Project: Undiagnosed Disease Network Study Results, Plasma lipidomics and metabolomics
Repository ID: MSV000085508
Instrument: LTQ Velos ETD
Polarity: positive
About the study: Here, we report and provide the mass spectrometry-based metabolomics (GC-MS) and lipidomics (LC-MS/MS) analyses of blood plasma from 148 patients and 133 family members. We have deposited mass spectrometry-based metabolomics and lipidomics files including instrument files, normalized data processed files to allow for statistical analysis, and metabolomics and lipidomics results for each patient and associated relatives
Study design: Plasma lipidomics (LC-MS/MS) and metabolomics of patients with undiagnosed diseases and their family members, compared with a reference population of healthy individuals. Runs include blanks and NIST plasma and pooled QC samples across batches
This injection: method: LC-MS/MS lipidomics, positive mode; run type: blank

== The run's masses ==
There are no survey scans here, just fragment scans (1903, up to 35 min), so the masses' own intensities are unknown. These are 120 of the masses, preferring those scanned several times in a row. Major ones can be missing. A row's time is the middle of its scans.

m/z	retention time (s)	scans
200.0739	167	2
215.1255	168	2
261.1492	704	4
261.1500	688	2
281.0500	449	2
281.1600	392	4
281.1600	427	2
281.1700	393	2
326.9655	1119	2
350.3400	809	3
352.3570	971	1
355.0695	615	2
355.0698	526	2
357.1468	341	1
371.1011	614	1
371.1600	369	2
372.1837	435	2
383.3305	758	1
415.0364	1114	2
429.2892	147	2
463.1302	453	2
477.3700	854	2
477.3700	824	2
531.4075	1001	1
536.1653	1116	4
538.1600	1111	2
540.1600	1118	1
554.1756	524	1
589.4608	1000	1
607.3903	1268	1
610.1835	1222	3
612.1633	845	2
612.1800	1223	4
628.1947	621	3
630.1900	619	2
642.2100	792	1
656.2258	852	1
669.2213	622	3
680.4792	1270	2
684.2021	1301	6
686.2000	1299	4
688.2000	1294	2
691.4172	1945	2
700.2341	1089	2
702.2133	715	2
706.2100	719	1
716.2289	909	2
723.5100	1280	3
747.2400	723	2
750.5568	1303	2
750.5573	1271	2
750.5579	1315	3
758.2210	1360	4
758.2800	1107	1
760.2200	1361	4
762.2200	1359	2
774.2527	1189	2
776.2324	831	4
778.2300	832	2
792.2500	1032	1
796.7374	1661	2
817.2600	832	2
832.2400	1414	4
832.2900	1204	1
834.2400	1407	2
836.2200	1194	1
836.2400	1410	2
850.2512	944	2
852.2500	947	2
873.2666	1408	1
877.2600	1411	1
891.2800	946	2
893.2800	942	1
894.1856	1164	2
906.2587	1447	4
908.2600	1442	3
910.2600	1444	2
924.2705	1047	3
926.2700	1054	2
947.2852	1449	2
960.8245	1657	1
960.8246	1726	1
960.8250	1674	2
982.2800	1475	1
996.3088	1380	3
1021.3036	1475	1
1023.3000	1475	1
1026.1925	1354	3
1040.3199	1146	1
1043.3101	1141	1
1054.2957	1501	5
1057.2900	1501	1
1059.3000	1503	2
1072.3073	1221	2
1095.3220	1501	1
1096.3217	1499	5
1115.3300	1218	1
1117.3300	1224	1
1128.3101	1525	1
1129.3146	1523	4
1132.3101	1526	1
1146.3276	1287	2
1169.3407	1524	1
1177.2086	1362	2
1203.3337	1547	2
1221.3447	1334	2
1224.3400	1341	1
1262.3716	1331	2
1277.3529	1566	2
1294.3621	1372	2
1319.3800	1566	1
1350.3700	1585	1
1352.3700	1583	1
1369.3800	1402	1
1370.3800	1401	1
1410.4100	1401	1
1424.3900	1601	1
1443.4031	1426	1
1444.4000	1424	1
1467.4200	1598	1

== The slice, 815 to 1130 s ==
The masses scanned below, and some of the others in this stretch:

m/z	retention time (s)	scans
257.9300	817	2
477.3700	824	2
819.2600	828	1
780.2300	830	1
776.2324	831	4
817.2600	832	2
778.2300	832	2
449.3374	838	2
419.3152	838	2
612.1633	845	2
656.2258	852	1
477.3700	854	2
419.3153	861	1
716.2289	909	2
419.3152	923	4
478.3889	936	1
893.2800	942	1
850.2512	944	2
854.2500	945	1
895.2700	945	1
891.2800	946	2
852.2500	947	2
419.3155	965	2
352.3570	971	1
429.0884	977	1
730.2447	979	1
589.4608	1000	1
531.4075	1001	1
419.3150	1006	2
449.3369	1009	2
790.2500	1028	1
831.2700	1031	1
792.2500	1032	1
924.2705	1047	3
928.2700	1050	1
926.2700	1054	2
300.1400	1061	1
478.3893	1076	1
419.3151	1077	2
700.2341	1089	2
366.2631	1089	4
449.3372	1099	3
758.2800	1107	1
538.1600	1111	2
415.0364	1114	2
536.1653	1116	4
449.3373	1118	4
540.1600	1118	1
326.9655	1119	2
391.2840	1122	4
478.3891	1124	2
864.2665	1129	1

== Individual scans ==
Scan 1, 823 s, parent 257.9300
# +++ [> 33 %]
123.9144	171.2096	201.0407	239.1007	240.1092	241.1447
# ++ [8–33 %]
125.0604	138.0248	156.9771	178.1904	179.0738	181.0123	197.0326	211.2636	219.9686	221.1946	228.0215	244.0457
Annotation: No annotation.

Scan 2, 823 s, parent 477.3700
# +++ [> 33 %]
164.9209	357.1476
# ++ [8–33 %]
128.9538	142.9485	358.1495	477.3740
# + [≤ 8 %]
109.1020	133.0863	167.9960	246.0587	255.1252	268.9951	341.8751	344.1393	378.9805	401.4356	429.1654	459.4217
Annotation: Ion formula probably C28H49N2O4+. This scan alone may not settle the call. Much of the strong signal is not assigned to this ion.

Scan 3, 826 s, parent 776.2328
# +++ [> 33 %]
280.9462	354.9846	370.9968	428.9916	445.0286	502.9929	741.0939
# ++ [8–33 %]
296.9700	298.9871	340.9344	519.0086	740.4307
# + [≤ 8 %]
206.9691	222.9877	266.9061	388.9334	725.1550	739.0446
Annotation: Reads as siloxane background ion. This scan alone may not settle the call.

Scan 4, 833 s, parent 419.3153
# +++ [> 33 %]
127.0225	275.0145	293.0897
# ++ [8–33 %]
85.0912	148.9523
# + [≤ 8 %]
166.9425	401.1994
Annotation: Ion formula C26H43O4+; adduct and structure open. This scan alone may not settle the call. Much of the strong signal is not assigned to this ion.

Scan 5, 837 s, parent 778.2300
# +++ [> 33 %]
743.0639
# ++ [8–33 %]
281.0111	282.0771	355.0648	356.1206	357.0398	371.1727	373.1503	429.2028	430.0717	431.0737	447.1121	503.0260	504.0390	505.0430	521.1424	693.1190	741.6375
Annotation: Reads as siloxane background ion. This scan alone may not settle the call.

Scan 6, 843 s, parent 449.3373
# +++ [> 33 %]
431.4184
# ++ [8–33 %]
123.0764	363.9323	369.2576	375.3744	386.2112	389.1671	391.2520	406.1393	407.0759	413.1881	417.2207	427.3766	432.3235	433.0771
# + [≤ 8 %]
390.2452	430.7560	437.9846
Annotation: Ion formula probably C26H45N2O4+. This scan alone may not settle the call. Much of the strong signal is not assigned to this ion.

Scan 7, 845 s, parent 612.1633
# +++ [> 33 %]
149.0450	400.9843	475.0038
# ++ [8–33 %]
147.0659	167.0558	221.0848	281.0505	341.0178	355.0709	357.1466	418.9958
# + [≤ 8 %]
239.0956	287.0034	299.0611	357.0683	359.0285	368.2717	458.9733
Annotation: Reads as siloxane background ion.

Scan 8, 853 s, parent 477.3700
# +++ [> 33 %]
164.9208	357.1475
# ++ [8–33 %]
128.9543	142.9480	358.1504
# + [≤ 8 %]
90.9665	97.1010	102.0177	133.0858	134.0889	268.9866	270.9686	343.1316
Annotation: Ion formula probably C28H49N2O4+. This scan alone may not settle the call. Much of the strong signal is not assigned to this ion.

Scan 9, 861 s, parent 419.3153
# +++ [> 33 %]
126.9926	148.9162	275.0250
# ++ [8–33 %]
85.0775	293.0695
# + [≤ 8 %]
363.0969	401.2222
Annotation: Ion formula probably C26H43O4+. This scan alone may not settle the call. Much of the strong signal is not assigned to this ion.

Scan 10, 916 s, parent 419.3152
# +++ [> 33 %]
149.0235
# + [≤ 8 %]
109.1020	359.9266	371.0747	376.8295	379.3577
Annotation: Ion formula C26H43O4+; adduct and structure open. Likely class: Benzene and substituted derivatives.
Ranked candidates for C26H42O4 [M+H]+: Diisononyl phthalate, CC(C)CCCCCCOC(=O)c1ccccc1C(=O)OCCCCCCC(C)C 15%; Octyl decyl phthalate, CCCCCCCCCCOC(=O)c1ccccc1C(=O)OCCCCCCCC 5%; Di(2-nonyl) phthalate, CCCCCCCC(C)OC(=O)c1ccccc1C(=O)OC(C)CCCCCCC 3%; Dinonyl phthalate, CCCCCCCCCOC(=O)c1ccccc1C(=O)OCCCCCCCCC 3%; other 74%
Fragment ions: 149.0235 C8H5O3+

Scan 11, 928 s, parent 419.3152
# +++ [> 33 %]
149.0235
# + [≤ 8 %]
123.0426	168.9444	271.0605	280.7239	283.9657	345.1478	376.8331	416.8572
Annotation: Ion formula C26H43O4+; adduct and structure open.
Ranked candidates for C26H42O4 [M+H]+: Diisononyl phthalate, CC(C)CCCCCCOC(=O)c1ccccc1C(=O)OCCCCCCC(C)C 15%; Octyl decyl phthalate, CCCCCCCCCCOC(=O)c1ccccc1C(=O)OCCCCCCCC 5%; Dinonyl phthalate, CCCCCCCCCOC(=O)c1ccccc1C(=O)OCCCCCCCCC 4%; other 76%
Fragment ions: 149.0235 C8H5O3+

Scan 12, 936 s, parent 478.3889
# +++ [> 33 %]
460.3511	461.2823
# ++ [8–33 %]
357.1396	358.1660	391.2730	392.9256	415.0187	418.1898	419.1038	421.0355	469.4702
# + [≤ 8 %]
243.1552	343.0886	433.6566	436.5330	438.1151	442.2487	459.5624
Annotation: Ion formula probably C29H52NO4+.

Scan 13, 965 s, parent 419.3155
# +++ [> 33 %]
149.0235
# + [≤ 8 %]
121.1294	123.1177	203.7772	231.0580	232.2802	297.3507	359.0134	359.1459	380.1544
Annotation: Ion formula C26H43O4+; adduct and structure open. Likely class: Benzene and substituted derivatives.
Ranked candidates for C26H42O4 [M+H]+: Diisononyl phthalate, CC(C)CCCCCCOC(=O)c1ccccc1C(=O)OCCCCCCC(C)C 15%; Octyl decyl phthalate, CCCCCCCCCCOC(=O)c1ccccc1C(=O)OCCCCCCCC 5%; Di(2-nonyl) phthalate, CCCCCCCC(C)OC(=O)c1ccccc1C(=O)OC(C)CCCCCCC 4%; Dinonyl phthalate, CCCCCCCCCOC(=O)c1ccccc1C(=O)OCCCCCCCCC 3%; other 73%
Fragment ions: 149.0235 C8H5O3+

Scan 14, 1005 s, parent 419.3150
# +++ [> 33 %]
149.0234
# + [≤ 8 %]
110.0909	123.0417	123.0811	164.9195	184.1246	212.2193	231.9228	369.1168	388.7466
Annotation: Ion formula C26H43O4+; adduct and structure open. Likely class: Benzene and substituted derivatives.
Ranked candidates for C26H42O4 [M+H]+: Diisononyl phthalate, CC(C)CCCCCCOC(=O)c1ccccc1C(=O)OCCCCCCC(C)C 13%; Octyl decyl phthalate, CCCCCCCCCCOC(=O)c1ccccc1C(=O)OCCCCCCCC 4%; Di(2-nonyl) phthalate, CCCCCCCC(C)OC(=O)c1ccccc1C(=O)OC(C)CCCCCCC 4%; other 79%
Fragment ions: 149.0234 C8H5O3+

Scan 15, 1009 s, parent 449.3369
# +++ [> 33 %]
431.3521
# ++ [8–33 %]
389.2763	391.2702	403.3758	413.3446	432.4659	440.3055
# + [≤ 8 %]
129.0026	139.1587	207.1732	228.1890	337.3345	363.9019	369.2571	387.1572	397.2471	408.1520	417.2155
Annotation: Ion formula probably C26H45N2O4+. Much of the strong signal is not assigned to this ion.

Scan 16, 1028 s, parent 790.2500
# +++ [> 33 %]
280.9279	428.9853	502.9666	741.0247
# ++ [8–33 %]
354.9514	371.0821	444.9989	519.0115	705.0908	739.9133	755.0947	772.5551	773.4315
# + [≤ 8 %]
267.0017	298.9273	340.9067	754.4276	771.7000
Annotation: Reads as siloxane background ion. This scan alone may not settle the call.

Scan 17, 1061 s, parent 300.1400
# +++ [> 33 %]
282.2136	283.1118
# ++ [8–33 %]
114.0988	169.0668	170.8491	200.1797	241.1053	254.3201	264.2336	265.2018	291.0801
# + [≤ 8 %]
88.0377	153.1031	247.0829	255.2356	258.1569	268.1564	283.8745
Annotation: Ion formula probably C10H18N7O4+. Much of the strong signal is not assigned to this ion.

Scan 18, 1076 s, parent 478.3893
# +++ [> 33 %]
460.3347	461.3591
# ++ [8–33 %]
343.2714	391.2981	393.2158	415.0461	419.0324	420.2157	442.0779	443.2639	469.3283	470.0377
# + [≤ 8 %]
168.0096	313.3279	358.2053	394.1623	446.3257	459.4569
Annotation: Ion formula probably C29H52NO4+. Much of the strong signal is not assigned to this ion.

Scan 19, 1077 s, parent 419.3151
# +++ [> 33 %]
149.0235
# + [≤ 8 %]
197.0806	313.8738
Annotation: Ion formula probably C26H43O4+.
Ranked candidates for C26H42O4 [M+H]+: Diisononyl phthalate, CC(C)CCCCCCOC(=O)c1ccccc1C(=O)OCCCCCCC(C)C 26%; other 74%
Fragment ions: 149.0235 C8H5O3+

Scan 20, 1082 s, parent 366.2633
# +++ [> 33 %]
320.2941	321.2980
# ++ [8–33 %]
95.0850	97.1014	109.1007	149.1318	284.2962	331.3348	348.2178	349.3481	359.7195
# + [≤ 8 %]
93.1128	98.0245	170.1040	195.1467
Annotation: Low-mass fragments fit 109.1007 C8H13+, 98.0245 C4H4NO2+, 97.1014 C7H13+, 95.0850 C7H11+.

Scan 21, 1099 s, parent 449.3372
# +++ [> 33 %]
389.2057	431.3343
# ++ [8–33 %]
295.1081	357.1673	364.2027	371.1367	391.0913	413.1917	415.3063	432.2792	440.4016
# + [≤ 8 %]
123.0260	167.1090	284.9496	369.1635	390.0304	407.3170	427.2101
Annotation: Ion formula probably C26H45N2O4+. Much of the strong signal is not assigned to this ion.

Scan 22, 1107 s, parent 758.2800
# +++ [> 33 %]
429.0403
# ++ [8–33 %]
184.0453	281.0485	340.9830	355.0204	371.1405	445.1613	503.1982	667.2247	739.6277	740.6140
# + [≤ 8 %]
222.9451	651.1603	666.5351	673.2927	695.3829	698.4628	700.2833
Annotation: Reads as siloxane background ion. This scan alone may not settle the call.

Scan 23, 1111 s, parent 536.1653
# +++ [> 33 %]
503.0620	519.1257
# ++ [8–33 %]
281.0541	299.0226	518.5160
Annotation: Reads as siloxane background ion. This scan alone may not settle the call.

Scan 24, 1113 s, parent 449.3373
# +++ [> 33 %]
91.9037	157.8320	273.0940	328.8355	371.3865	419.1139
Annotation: Ion formula probably C26H45N2O4+. This scan alone may not settle the call.

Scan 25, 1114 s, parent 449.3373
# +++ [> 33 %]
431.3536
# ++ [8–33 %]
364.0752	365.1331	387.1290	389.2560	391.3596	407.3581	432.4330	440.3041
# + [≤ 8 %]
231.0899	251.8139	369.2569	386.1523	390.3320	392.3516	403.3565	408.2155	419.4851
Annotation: Ion formula probably C26H45N2O4+. This scan alone may not settle the call. Much of the strong signal is not assigned to this ion.

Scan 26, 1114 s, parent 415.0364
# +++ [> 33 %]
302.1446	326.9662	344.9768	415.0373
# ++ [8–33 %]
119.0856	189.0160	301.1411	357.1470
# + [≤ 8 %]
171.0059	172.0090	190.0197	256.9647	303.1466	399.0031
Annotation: Reads as inorganic or metal-containing ion.

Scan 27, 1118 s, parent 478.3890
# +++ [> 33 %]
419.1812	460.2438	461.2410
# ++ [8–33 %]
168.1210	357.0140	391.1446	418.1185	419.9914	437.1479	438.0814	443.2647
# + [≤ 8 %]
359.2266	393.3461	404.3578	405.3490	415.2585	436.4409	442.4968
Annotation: Ion formula probably C29H52NO4+. Much of the strong signal is not assigned to this ion.

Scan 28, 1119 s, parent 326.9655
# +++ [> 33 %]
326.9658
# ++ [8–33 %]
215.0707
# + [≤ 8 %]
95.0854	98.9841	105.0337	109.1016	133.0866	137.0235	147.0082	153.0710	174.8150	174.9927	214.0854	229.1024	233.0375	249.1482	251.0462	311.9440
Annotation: Low-mass fragments fit 109.1016 C8H13+, 95.0854 C7H11+.

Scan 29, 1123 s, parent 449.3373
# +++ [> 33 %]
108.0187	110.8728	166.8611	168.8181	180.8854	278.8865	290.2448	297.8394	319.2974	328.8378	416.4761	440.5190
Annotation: Ion formula probably C26H45N2O4+. This scan alone may not settle the call.

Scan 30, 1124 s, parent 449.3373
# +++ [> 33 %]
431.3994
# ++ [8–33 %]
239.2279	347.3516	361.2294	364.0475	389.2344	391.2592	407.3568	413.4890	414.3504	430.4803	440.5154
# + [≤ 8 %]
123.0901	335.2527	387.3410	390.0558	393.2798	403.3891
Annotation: Ion formula probably C26H45N2O4+. This scan alone may not settle the call. Much of the strong signal is not assigned to this ion.

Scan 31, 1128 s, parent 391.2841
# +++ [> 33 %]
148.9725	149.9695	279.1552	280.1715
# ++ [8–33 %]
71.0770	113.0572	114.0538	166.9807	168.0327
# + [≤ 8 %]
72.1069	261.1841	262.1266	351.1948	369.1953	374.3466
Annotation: Ion formula probably C24H39O4+. This scan alone may not settle the call. Much of the strong signal is not assigned to this ion.

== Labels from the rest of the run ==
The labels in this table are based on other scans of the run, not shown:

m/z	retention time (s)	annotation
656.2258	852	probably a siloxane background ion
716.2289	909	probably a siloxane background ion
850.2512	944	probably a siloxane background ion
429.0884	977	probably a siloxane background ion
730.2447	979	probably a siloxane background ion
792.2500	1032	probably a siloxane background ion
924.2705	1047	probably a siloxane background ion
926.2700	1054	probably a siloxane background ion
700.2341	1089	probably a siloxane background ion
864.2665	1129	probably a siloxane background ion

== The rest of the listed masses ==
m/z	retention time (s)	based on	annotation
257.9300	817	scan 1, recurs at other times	unlabelled (perhaps background, or a peak's tail)
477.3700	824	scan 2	tentatively C28H49N2O4+ (the spectrum may be mixed)
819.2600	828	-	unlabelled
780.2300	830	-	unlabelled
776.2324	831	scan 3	probably a siloxane background ion
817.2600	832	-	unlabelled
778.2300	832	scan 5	probably a siloxane background ion
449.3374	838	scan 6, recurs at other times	tentatively C26H45N2O4+ (the spectrum may be mixed) (perhaps background, or a peak's tail)
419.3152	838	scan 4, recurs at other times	probably C26H43O4+ (the spectrum may be mixed) (perhaps background, or a peak's tail)
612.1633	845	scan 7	probably a siloxane background ion
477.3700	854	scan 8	tentatively C28H49N2O4+ (the spectrum may be mixed)
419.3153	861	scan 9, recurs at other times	tentatively C26H43O4+ (the spectrum may be mixed) (perhaps background, or a peak's tail)
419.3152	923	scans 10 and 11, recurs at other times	C26H43O4+ (perhaps background, or a peak's tail)
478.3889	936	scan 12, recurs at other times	tentatively C29H52NO4+ (perhaps background, or a peak's tail)
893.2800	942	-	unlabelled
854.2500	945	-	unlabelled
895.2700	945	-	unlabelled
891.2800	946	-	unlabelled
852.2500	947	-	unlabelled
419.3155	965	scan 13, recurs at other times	C26H43O4+ (perhaps background, or a peak's tail)
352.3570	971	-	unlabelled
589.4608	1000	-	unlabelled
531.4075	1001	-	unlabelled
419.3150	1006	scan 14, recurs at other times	C26H43O4+ (perhaps background, or a peak's tail)
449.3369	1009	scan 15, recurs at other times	tentatively C26H45N2O4+ (the spectrum may be mixed) (perhaps background, or a peak's tail)
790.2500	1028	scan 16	probably a siloxane background ion
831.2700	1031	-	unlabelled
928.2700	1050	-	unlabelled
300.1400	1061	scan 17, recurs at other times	tentatively C10H18N7O4+ (the spectrum may be mixed) (perhaps background, or a peak's tail)
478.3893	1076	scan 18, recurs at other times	tentatively C29H52NO4+ (the spectrum may be mixed) (perhaps background, or a peak's tail)
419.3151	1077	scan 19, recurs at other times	tentatively C26H43O4+ (perhaps background, or a peak's tail)
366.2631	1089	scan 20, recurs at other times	unlabelled (perhaps background, or a peak's tail)
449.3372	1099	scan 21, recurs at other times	tentatively C26H45N2O4+ (the spectrum may be mixed) (perhaps background, or a peak's tail)
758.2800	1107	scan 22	probably a siloxane background ion
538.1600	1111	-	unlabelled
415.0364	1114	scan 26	probably an inorganic or metal-containing ion
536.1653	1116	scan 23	probably a siloxane background ion
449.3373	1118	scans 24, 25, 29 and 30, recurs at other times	tentatively C26H45N2O4+ (perhaps background, or a peak's tail)
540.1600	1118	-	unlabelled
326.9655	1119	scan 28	unlabelled
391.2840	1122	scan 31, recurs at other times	tentatively C24H39O4+ (the spectrum may be mixed) (perhaps background, or a peak's tail)
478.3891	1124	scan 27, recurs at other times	tentatively C29H52NO4+ (the spectrum may be mixed) (perhaps background, or a peak's tail)